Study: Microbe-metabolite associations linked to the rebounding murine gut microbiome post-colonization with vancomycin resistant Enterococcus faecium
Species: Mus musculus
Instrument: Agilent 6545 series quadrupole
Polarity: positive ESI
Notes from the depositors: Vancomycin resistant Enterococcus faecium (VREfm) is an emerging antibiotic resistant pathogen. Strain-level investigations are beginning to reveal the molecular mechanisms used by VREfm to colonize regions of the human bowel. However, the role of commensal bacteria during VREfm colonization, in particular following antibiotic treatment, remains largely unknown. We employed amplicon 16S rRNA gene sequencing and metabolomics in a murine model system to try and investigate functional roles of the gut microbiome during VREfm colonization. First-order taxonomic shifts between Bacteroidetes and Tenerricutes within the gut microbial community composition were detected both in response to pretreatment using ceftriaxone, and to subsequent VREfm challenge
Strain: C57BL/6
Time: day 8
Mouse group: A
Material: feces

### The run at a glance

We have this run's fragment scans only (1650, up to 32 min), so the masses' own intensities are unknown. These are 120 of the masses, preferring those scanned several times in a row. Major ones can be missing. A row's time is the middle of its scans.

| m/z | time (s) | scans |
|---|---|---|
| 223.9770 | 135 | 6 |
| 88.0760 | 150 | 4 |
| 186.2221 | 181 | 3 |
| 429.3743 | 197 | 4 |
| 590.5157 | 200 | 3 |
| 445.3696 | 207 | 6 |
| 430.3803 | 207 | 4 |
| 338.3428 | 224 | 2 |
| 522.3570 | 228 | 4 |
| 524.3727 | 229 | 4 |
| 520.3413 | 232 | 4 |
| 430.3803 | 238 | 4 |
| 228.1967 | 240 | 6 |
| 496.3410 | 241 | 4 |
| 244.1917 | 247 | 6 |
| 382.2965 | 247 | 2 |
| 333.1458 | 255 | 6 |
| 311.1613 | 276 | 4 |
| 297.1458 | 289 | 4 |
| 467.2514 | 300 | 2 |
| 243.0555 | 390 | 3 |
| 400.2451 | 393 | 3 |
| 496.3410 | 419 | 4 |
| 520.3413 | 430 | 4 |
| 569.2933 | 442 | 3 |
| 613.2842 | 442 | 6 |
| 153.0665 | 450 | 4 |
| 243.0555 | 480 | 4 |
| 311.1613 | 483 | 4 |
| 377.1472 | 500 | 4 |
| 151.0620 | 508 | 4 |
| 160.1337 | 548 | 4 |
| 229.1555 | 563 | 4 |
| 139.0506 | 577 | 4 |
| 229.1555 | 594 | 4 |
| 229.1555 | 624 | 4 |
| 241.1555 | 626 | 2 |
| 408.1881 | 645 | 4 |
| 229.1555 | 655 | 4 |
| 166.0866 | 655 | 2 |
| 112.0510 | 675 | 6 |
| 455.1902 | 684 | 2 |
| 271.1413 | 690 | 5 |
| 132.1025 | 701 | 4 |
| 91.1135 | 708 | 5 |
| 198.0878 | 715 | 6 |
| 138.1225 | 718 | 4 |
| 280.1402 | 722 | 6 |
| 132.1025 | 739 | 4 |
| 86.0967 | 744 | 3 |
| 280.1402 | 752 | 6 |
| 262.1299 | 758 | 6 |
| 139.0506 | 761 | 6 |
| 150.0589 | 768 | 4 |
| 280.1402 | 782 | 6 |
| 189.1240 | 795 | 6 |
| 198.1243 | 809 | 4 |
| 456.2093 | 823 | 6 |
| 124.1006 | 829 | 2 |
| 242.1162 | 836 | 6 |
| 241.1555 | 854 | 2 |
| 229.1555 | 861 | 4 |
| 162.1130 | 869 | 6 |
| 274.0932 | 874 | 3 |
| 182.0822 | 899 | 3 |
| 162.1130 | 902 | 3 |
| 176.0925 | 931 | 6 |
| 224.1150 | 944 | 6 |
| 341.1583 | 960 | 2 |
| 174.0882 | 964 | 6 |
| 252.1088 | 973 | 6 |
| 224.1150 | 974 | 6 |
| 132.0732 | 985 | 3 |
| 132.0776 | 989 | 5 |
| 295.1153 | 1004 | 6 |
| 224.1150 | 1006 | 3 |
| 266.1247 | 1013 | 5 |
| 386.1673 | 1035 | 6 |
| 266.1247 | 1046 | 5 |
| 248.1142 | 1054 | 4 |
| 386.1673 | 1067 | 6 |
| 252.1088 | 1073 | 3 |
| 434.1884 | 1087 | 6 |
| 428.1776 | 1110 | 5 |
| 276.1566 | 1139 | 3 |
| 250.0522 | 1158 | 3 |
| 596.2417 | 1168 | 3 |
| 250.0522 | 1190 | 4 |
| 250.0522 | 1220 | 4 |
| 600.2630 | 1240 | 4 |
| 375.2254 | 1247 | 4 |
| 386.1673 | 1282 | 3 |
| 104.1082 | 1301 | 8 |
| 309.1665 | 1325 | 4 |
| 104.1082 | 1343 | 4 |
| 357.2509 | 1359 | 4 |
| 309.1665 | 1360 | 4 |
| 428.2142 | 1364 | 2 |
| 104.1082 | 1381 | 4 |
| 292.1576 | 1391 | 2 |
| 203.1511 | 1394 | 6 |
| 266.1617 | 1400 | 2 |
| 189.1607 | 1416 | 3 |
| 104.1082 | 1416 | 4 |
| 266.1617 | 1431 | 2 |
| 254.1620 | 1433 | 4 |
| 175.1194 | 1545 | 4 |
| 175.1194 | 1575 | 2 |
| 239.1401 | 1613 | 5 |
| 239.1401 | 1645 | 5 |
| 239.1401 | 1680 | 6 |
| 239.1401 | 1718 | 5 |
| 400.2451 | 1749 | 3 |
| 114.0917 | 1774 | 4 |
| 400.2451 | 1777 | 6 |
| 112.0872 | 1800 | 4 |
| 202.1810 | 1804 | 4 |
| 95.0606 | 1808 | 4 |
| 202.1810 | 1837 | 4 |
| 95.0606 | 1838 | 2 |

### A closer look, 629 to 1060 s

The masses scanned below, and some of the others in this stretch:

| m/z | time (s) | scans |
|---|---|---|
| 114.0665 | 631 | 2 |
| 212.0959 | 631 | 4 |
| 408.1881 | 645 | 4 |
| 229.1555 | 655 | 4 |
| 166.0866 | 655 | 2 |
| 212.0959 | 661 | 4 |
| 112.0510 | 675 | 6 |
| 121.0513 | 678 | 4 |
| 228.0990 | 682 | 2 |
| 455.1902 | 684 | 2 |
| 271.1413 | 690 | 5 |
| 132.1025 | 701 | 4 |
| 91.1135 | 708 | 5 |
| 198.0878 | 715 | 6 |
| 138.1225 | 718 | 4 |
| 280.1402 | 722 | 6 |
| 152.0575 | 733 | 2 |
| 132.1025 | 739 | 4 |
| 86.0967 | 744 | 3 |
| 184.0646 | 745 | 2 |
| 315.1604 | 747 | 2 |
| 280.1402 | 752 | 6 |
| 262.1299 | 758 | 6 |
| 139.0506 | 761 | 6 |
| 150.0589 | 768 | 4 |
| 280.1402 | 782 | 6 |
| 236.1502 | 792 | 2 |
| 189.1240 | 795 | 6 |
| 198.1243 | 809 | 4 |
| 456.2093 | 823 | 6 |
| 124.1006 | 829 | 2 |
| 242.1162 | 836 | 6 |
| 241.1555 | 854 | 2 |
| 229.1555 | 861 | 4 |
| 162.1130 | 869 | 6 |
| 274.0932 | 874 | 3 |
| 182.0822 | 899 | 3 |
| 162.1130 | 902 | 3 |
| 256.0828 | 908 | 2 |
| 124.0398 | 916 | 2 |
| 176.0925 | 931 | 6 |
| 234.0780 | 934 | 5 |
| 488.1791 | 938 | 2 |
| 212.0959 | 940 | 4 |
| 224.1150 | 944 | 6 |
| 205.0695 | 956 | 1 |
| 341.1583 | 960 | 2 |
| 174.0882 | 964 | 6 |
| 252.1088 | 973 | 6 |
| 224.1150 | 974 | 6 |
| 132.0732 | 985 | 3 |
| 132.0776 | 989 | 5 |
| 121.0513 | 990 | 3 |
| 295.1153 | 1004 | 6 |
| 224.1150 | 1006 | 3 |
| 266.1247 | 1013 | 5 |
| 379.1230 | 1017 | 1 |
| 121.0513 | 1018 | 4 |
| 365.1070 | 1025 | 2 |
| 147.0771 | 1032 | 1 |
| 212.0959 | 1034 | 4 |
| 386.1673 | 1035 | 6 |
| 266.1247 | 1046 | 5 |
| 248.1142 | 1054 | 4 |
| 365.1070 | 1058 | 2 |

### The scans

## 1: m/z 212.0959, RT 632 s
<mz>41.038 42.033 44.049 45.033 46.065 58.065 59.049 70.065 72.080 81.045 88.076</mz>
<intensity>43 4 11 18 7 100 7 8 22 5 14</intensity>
[M]+ of C7H18NO4S, probably C[N+](C)(CCO)CCCS(=O)(=O)[O-]. Likely class: Organic sulfonic acids and derivatives.
Peak assignments: 41.038 C3H5+; 42.033 C2H4N+; 44.049 C2H6N+ (loss of C5H12O4S); 45.033 C2H5O+ (loss of C5H13NO3S); 46.065 C2H8N+ (loss of C5H10O4S); 58.065 C3H8N+ dimethyliminium; 59.049 C3H7O+ (loss of C4H11NO3S); 70.065 C4H8N+; 72.080 C4H10N+ (loss of C3H8O4S); 88.076 C4H10NO+ (loss of C3H8O3S)
Possible structures for C7H17NO4S [M]+ (probability): C[N+](C)(CCO)CCCS(=O)(=O)[O-], p=0.81; none of these, p=0.19

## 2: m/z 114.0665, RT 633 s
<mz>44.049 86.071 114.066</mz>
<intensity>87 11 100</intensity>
[M+H]+ of C4H7N3O, probably Creatinine, CN1CC(=O)NC1=N. Likely class: Carboxylic acids and derivatives.
Peak assignments: 44.049 C2H6N+ (loss of C2H2N2O); 86.071 C3H8N3+ (loss of CO); 114.066 C4H8N3O+ (precursor)
Possible structures for C4H7N3O [M+H]+ (probability): Creatinine, CN1CC(=O)NC1=N, p=0.85; none of these, p=0.15

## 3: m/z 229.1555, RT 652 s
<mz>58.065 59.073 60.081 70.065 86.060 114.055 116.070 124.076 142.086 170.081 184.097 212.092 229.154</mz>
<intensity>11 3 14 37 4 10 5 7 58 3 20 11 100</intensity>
[M]+ of C11H21N2O3, probably Tmap, CC(C(=O)N1CCCC1C(=O)[O-])[N+](C)(C)C. Likely class: Carboxylic acids and derivatives.
Peak assignments: 58.065 C3H8N+ (loss of C8H13NO3); 60.081 C3H10N+ protonated trimethylamine; 70.065 C4H8N+ pyrrolinium (proline/pyrrolidine immonium); 86.060 C4H8NO+ (loss of C7H13NO2); 114.055 C5H8NO2+ (loss of C6H13NO); 116.070 C5H10NO2+ (loss of C6H11NO); 124.076 C7H10NO+ (loss of C4H11NO2); 142.086 C7H12NO2+ (loss of C4H9NO); 170.081 C8H12NO3+ (loss of C3H9N); 184.097 C9H14NO3+ (loss of C2H7N); 229.154 C11H21N2O3+ (precursor)
Possible structures for C11H20N2O3 [M]+ (probability): Tmap, CC(C(=O)N1CCCC1C(=O)[O-])[N+](C)(C)C, p=0.77; none of these, p=0.23

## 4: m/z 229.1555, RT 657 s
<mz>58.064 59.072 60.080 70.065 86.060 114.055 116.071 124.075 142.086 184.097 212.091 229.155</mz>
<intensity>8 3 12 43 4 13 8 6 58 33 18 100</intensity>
[M]+ of C11H21N2O3, probably Tmap, CC(C(=O)N1CCCC1C(=O)[O-])[N+](C)(C)C. Likely class: Carboxylic acids and derivatives.
Peak assignments: 58.064 C3H8N+ (loss of C8H13NO3); 60.080 C3H10N+ protonated trimethylamine; 70.065 C4H8N+ pyrrolinium (proline/pyrrolidine immonium); 86.060 C4H8NO+ (loss of C7H13NO2); 114.055 C5H8NO2+ (loss of C6H13NO); 116.071 C5H10NO2+ (loss of C6H11NO); 124.075 C7H10NO+ (loss of C4H11NO2); 142.086 C7H12NO2+ (loss of C4H9NO); 184.097 C9H14NO3+ (loss of C2H7N); 229.155 C11H21N2O3+ (precursor)
Possible structures for C11H20N2O3 [M]+ (probability): Tmap, CC(C(=O)N1CCCC1C(=O)[O-])[N+](C)(C)C, p=0.77; none of these, p=0.23

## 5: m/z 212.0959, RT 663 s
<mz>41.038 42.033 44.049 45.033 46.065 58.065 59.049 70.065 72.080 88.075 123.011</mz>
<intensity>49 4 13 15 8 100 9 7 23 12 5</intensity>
[M]+ of C7H18NO4S, probably C[N+](C)(CCO)CCCS(=O)(=O)[O-]. Likely class: Organic sulfonic acids and derivatives.
Peak assignments: 41.038 C3H5+; 42.033 C2H4N+; 44.049 C2H6N+ (loss of C5H12O4S); 45.033 C2H5O+ (loss of C5H13NO3S); 46.065 C2H8N+ (loss of C5H10O4S); 58.065 C3H8N+ dimethyliminium; 59.049 C3H7O+ (loss of C4H11NO3S); 70.065 C4H8N+; 72.080 C4H10N+ (loss of C3H8O4S); 88.075 C4H10NO+ (loss of C3H8O3S); 123.011 C3H7O3S+ (loss of C4H11NO)
Possible structures for C7H17NO4S [M]+ (probability): C[N+](C)(CCO)CCCS(=O)(=O)[O-], p=0.81; none of these, p=0.19

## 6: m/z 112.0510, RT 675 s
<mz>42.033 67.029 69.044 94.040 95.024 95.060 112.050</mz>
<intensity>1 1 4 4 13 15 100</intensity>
The ion is C4H6N3O+.
Peak assignments: 42.033 C2H4N+ (loss of C2H2N2O); 67.029 C3H3N2+ (loss of CH3NO); 69.044 C3H5N2+ (loss of HNCO); 94.040 C4H4N3+ (loss of H2O); 95.024 C4H3N2O+ (loss of NH3); 112.050 C4H6N3O+ (precursor)

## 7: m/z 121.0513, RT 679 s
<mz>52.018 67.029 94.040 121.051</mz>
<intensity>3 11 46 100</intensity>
[M+H]+ of C5H4N4, probably Purine, c1ncc2nc[nH]c2n1.
Peak assignments: 52.018 C3H2N+ (loss of C2H3N3); 67.029 C3H3N2+ (loss of C2H2N2); 94.040 C4H4N3+ (loss of HCN); 121.051 C5H5N4+ (precursor)
Possible structures for C5H4N4 [M+H]+ (probability): Purine, c1ncc2nc[nH]c2n1, p=0.86; none of these, p=0.14

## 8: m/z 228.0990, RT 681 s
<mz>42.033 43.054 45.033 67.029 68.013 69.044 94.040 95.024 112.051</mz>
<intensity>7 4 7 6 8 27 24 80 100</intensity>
Neutral formula C9H13N3O4 ([M+H]+); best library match Deoxycytidine, SMILES OC1CC(n2ccc(=N)nc2O)OC1CO.
Peak assignments: 42.033 C2H4N+ (loss of C7H10N2O4); 43.054 C3H7+ (loss of C6H7N3O4); 45.033 C2H5O+ (loss of C7H9N3O3); 67.029 C3H3N2+ (loss of C6H11NO4); 68.013 C3H2NO+ (loss of C6H12N2O3); 69.044 C3H5N2+ (loss of C6H9NO4); 94.040 C4H4N3+ (loss of C5H10O4); 95.024 C4H3N2O+ (loss of C5H11NO3); 112.051 C4H6N3O+ (*n1ccc(=N)nc1O)

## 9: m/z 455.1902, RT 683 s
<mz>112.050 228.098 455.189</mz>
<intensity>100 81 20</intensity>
Elutes with scan 8, and the two masses fit one molecule, C9H13N3O4, as [M+H]+ there and [2M+H]+ here. Tentatively Deoxycytidine, N=c1ccn(C2CC(O)C(CO)O2)c(O)n1 (C9H13N3O4, [2M+H]+). This ion alone may not settle the call.
Peak assignments: 112.050 C4H6N3O+; 228.098 C9H14N3O4+; 455.189 C18H27N6O8+ (precursor)

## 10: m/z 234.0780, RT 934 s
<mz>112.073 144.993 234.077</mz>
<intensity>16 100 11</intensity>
C7H17NNaO4S+; most likely C7H17NO4S as [M+Na]+. No structure assigned. Likely class: Organic sulfonic acids and derivatives.
Peak assignments: 112.073 C4H11NNaO+ (loss of C3H6O3S); 144.993 C3H6NaO3S+ (loss of C4H11NO); 234.077 C7H17NNaO4S+ (precursor)
Possible structures for C7H17NO4S [M+Na]+ (probability): C[N+](C)(CCO)CCCS(=O)(=O)[O-], p=0.49; none of these, p=0.51

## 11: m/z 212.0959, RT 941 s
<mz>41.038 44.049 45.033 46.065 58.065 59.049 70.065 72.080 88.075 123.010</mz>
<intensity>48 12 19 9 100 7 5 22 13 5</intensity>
[M]+ of C7H18NO4S, probably C[N+](C)(CCO)CCCS(=O)(=O)[O-]. Likely class: Organic sulfonic acids and derivatives.
Peak assignments: 41.038 C3H5+; 44.049 C2H6N+ (loss of C5H12O4S); 45.033 C2H5O+ (loss of C5H13NO3S); 46.065 C2H8N+ (loss of C5H10O4S); 58.065 C3H8N+ dimethyliminium; 59.049 C3H7O+ (loss of C4H11NO3S); 70.065 C4H8N+; 72.080 C4H10N+ (loss of C3H8O4S); 88.075 C4H10NO+ (loss of C3H8O3S); 123.010 C3H7O3S+ (loss of C4H11NO)
Possible structures for C7H17NO4S [M]+ (probability): C[N+](C)(CCO)CCCS(=O)(=O)[O-], p=0.81; none of these, p=0.19

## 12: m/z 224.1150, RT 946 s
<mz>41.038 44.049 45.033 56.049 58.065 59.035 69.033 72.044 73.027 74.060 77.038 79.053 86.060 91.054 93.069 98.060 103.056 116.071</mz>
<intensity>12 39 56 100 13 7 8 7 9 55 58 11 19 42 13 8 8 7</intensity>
Fragments with one fitting formula: 93.069 C7H9+, 91.054 C7H7+, 86.060 C4H8NO+, 74.060 C3H8NO+, 72.044 C3H6NO+, 58.065 C3H8N+, 56.049 C3H6N+, 44.049 C2H6N+. Possible markers: 91.054 (benzyl or tropylium).

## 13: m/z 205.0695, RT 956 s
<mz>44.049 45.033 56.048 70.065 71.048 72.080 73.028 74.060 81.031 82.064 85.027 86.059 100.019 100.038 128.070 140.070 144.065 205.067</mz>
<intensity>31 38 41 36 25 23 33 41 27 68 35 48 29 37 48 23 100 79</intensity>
Fragments with one fitting formula: 144.065 C6H10NO3+, 140.070 C7H10NO2+, 128.070 C6H10NO2+, 74.060 C3H8NO+, 70.065 C4H8N+, 44.049 C2H6N+. Possible markers: 70.065 (proline immonium).

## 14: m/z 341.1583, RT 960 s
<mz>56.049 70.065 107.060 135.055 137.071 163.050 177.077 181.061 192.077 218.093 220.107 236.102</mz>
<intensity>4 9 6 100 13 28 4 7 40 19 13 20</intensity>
Fragments with one fitting formula: 137.071 C7H9N2O+, 107.060 C6H7N2+, 70.065 C4H8N+. Tentative formulas, best first: C13H21N6O5+ 0.19.

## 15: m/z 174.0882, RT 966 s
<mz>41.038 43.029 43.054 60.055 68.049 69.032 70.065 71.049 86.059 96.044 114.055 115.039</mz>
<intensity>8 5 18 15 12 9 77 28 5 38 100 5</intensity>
C6H12N3O3+; most likely C6H11N3O3 as [M+H]+. No structure assigned. Likely class: Carboxylic acids and derivatives.
Peak assignments: 41.038 C3H5+ (loss of C3H7N3O3); 43.054 C3H7+ (loss of C3H5N3O3); 68.049 C4H6N+ (loss of C2H6N2O3); 70.065 C4H8N+ (loss of C2H4N2O3); 71.049 C4H7O+ (loss of C2H5N3O2); 86.059 C4H8NO+ (loss of C2H4N2O2); 96.044 C5H6NO+ (loss of CH6N2O2); 114.055 C5H8NO2+ (loss of CH4N2O); 115.039 C5H7O3+ (loss of CH5N3)
Possible structures for C6H11N3O3 [M+H]+ (probability): 2-oxoarginine, N=C(N)NCCCC(=O)C(=O)O, p=0.48; 5-(hydrazinylmethylideneamino)-2-oxopentanoic acid, NN=CNCCCC(=O)C(=O)O, p=0.04; none of these, p=0.48

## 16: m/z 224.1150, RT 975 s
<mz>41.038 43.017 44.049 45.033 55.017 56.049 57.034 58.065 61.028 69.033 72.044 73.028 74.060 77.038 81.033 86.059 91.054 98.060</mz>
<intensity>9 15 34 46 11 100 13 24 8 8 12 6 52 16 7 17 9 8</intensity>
Fragments with one fitting formula: 91.054 C7H7+, 77.038 C6H5+, 74.060 C3H8NO+, 73.028 C3H5O2+, 72.044 C3H6NO+, 61.028 C2H5O2+, 58.065 C3H8N+, 57.034 C3H5O+, 56.049 C3H6N+, 45.033 C2H5O+, 44.049 C2H6N+, 43.017 C2H3O+, 41.038 C3H5+.

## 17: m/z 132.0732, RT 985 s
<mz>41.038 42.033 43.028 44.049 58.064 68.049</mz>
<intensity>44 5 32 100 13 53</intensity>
Not annotated.

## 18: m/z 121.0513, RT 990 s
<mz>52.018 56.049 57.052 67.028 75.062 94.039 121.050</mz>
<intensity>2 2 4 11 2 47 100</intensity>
[M+H]+ of C5H4N4, probably Purine, c1ncc2nc[nH]c2n1.
Peak assignments: 52.018 C3H2N+ (loss of C2H3N3); 67.028 C3H3N2+ (loss of C2H2N2); 94.039 C4H4N3+ (loss of HCN); 121.050 C5H5N4+ (precursor)
Possible structures for C5H4N4 [M+H]+ (probability): Purine, c1ncc2nc[nH]c2n1, p=0.85; none of these, p=0.15

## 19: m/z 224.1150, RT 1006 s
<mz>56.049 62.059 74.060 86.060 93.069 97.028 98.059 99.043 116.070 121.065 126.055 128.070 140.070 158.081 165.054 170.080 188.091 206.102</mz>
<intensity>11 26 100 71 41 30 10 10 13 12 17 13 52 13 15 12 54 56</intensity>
C8H18NO6+; most likely C8H17NO6 as [M+H]+. No structure assigned. Likely class: Organooxygen compounds.
Peak assignments: 56.049 C3H6N+ (loss of C5H12O6); 62.059 C2H8NO+ (loss of C6H10O5); 74.060 C3H8NO+ (loss of C5H10O5); 86.060 C4H8NO+ (loss of C4H10O5); 93.069 C7H9+; 97.028 C5H5O2+; 98.059 C5H8NO+; 99.043 C5H7O2+; 116.070 C5H10NO2+ (loss of C3H8O4); 126.055 C6H8NO2+; 128.070 C6H10NO2+; 140.070 C7H10NO2+; 158.081 C7H12NO3+; 170.080 C8H12NO3+ (loss of 3 H2O); 188.091 C8H14NO4+ (loss of 2 H2O); 206.102 C8H16NO5+ (loss of H2O)

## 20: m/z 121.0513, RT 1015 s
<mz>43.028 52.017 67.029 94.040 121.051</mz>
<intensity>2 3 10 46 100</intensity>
[M+H]+ of C5H4N4, probably Purine, c1ncc2nc[nH]c2n1.
Peak assignments: 52.017 C3H2N+ (loss of C2H3N3); 67.029 C3H3N2+ (loss of C2H2N2); 94.040 C4H4N3+ (loss of HCN); 121.051 C5H5N4+ (precursor)
Possible structures for C5H4N4 [M+H]+ (probability): Purine, c1ncc2nc[nH]c2n1, p=0.86; none of these, p=0.14

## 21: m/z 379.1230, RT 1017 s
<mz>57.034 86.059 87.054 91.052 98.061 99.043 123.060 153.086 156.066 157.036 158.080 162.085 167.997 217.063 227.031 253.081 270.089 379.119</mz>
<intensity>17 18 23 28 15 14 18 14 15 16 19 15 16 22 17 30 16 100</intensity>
Fragments with one fitting formula: 57.034 C3H5O+.

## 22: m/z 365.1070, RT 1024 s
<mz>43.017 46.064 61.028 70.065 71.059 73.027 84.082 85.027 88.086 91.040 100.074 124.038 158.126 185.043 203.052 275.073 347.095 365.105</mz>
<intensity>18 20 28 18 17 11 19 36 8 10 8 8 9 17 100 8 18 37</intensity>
Precursor loses H2O to 347.095, C6H10O5 to 203.052, C6H12O6 to 185.043. Fragments with one fitting formula: 70.065 C4H8N+, 61.028 C2H5O2+. Possible markers: 70.065 (proline immonium).

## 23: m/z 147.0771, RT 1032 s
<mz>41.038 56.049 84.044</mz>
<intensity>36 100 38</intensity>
[M+H]+ of C5H10N2O3, probably Glutamine, NC(=O)CCC(N)C(=O)O. Likely class: Carboxylic acids and derivatives.
Peak assignments: 41.038 C3H5+ (loss of C2H6N2O3); 56.049 C3H6N+ (loss of C2H5NO3); 84.044 C4H6NO+ (loss of CH5NO2)
Possible structures for C5H10N2O3 [M+H]+ (probability): Glutamine, NC(=O)CCC(N)C(=O)O, p=0.88; none of these, p=0.12

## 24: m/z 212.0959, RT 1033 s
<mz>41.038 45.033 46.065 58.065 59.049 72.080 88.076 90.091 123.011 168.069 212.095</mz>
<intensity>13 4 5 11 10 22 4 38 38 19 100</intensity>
The ion is C7H18NO4S+. Likely class: Organic sulfonic acids and derivatives.
Peak assignments: 41.038 C3H5+; 45.033 C2H5O+ (loss of C5H13NO3S); 46.065 C2H8N+ (loss of C5H10O4S); 58.065 C3H8N+ (loss of C4H10O4S); 59.049 C3H7O+ (loss of C4H11NO3S); 72.080 C4H10N+ (loss of C3H8O4S); 88.076 C4H10NO+ (loss of C3H8O3S); 90.091 C4H12NO+ (loss of C3H6O3S); 123.011 C3H7O3S+ (loss of C4H11NO); 168.069 C5H14NO3S+ (loss of C2H4O); 212.095 C7H18NO4S+ (precursor)

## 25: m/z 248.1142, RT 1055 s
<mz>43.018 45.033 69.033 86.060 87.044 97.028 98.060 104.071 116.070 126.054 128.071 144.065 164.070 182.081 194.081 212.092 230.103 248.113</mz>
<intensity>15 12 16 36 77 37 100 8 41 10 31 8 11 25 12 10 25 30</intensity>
The ion is C10H18NO6+. Likely class: Carboxylic acids and derivatives.
Peak assignments: 43.018 C2H3O+; 45.033 C2H5O+; 69.033 C4H5O+ (loss of C6H13NO5); 86.060 C4H8NO+ (loss of C6H10O5); 87.044 C4H7O2+ (loss of C6H11NO4); 97.028 C5H5O2+ (loss of C5H13NO4); 98.060 C5H8NO+ (loss of C5H10O5); 104.071 C4H10NO2+ (loss of C6H8O4); 116.070 C5H10NO2+ (loss of C5H8O4); 126.054 C6H8NO2+ (loss of C4H10O4); 128.071 C6H10NO2+ (loss of C4H8O4); 144.065 C6H10NO3+ (loss of C4H8O3); 164.070 C9H10NO2+; 182.081 C9H12NO3+; 194.081 C10H12NO3+ (loss of 3 H2O); 212.092 C10H14NO4+ (loss of 2 H2O); 230.103 C10H16NO5+ (loss of H2O); 248.113 C10H18NO6+ (precursor)

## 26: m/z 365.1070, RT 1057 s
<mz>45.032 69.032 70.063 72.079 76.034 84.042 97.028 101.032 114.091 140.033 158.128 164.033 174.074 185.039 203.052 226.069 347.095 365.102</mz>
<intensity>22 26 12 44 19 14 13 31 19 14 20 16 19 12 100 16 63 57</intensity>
Precursor loses H2O to 347.095, C6H10O5 to 203.052. Fragments with one fitting formula: 158.128 C7H16N3O+, 114.091 C6H12NO+, 97.028 C5H5O2+.

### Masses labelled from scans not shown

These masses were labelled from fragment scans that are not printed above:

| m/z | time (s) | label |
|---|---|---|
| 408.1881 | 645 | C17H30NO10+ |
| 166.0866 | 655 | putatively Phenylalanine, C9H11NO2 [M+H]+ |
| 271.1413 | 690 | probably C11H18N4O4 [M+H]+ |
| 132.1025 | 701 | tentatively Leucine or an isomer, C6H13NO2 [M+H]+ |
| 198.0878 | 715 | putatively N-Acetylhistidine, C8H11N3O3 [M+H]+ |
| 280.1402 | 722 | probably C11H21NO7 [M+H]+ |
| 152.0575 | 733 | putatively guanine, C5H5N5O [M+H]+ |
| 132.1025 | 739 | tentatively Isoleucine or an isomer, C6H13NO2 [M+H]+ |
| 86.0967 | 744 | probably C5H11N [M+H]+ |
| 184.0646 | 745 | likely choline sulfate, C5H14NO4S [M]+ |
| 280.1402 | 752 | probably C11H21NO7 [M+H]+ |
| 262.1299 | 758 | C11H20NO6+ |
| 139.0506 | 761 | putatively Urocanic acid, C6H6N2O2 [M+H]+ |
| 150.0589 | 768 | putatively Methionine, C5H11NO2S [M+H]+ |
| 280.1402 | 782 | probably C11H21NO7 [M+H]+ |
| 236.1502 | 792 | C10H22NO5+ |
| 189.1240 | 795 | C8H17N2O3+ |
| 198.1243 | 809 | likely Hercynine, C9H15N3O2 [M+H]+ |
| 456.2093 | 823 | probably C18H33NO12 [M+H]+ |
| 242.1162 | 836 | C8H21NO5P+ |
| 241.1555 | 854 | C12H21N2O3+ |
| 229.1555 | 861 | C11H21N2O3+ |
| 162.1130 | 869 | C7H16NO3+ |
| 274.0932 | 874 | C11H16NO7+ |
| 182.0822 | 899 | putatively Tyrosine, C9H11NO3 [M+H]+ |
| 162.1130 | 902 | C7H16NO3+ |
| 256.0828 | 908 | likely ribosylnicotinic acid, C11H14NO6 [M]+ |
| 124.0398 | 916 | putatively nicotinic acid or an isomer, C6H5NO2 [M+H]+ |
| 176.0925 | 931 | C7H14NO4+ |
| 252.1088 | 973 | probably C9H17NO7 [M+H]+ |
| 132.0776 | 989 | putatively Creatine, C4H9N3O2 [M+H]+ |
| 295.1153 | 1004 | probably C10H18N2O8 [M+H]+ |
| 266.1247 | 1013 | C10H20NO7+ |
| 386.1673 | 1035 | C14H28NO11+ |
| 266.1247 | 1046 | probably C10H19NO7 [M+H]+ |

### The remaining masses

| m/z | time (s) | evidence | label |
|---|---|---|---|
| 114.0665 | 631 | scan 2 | likely Creatinine, C4H7N3O [M+H]+ |
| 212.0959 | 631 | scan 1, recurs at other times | likely C[N+](C)(CCO)CCCS(=O)(=O)[O-], C7H18NO4S [M]+, usually a lab contaminant (perhaps background, or a peak's tail) |
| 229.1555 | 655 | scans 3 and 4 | likely Tmap, C11H21N2O3 [M]+ |
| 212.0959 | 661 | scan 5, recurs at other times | likely C[N+](C)(CCO)CCCS(=O)(=O)[O-], C7H18NO4S [M]+, usually a lab contaminant (perhaps background, or a peak's tail) |
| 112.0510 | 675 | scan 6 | C4H6N3O+ |
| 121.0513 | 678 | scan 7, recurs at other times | likely Purine, C5H4N4 [M+H]+ (perhaps background, or a peak's tail) |
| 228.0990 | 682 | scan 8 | putatively Deoxycytidine, C9H13N3O4 [M+H]+ |
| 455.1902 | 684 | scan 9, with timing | probably [2M+H]+ of the molecule that gives 228.0990 (putatively Deoxycytidine) |
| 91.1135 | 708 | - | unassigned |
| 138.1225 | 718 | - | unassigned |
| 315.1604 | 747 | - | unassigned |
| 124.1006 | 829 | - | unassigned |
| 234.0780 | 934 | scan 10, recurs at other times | probably C7H17NO4S [M+Na]+ (perhaps background, or a peak's tail) |
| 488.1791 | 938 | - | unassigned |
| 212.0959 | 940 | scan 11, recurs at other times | likely C[N+](C)(CCO)CCCS(=O)(=O)[O-], C7H18NO4S [M]+, usually a lab contaminant (perhaps background, or a peak's tail) |
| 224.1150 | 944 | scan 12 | unassigned |
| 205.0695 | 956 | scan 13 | unassigned |
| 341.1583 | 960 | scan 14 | unassigned |
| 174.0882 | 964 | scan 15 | probably C6H11N3O3 [M+H]+ |
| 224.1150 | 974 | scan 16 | unassigned |
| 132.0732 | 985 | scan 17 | unassigned |
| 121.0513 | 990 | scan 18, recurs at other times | likely Purine, C5H4N4 [M+H]+ (perhaps background, or a peak's tail) |
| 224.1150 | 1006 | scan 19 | probably C8H17NO6 [M+H]+ |
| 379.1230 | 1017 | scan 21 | unassigned |
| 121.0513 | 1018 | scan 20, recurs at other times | likely Purine, C5H4N4 [M+H]+ (perhaps background, or a peak's tail) |
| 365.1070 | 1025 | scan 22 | unassigned |
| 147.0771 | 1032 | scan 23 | likely Glutamine, C5H10N2O3 [M+H]+ |
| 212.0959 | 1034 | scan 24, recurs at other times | C7H18NO4S+ (perhaps background, or a peak's tail) |
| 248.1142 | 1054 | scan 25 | C10H18NO6+ |
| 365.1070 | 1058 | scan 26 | unassigned |

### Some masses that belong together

- At 682 s, 2 masses probably come from one molecule, putatively Deoxycytidine (C9H13N3O4): 228.0990 [M+H]+ and 455.1902 [2M+H]+.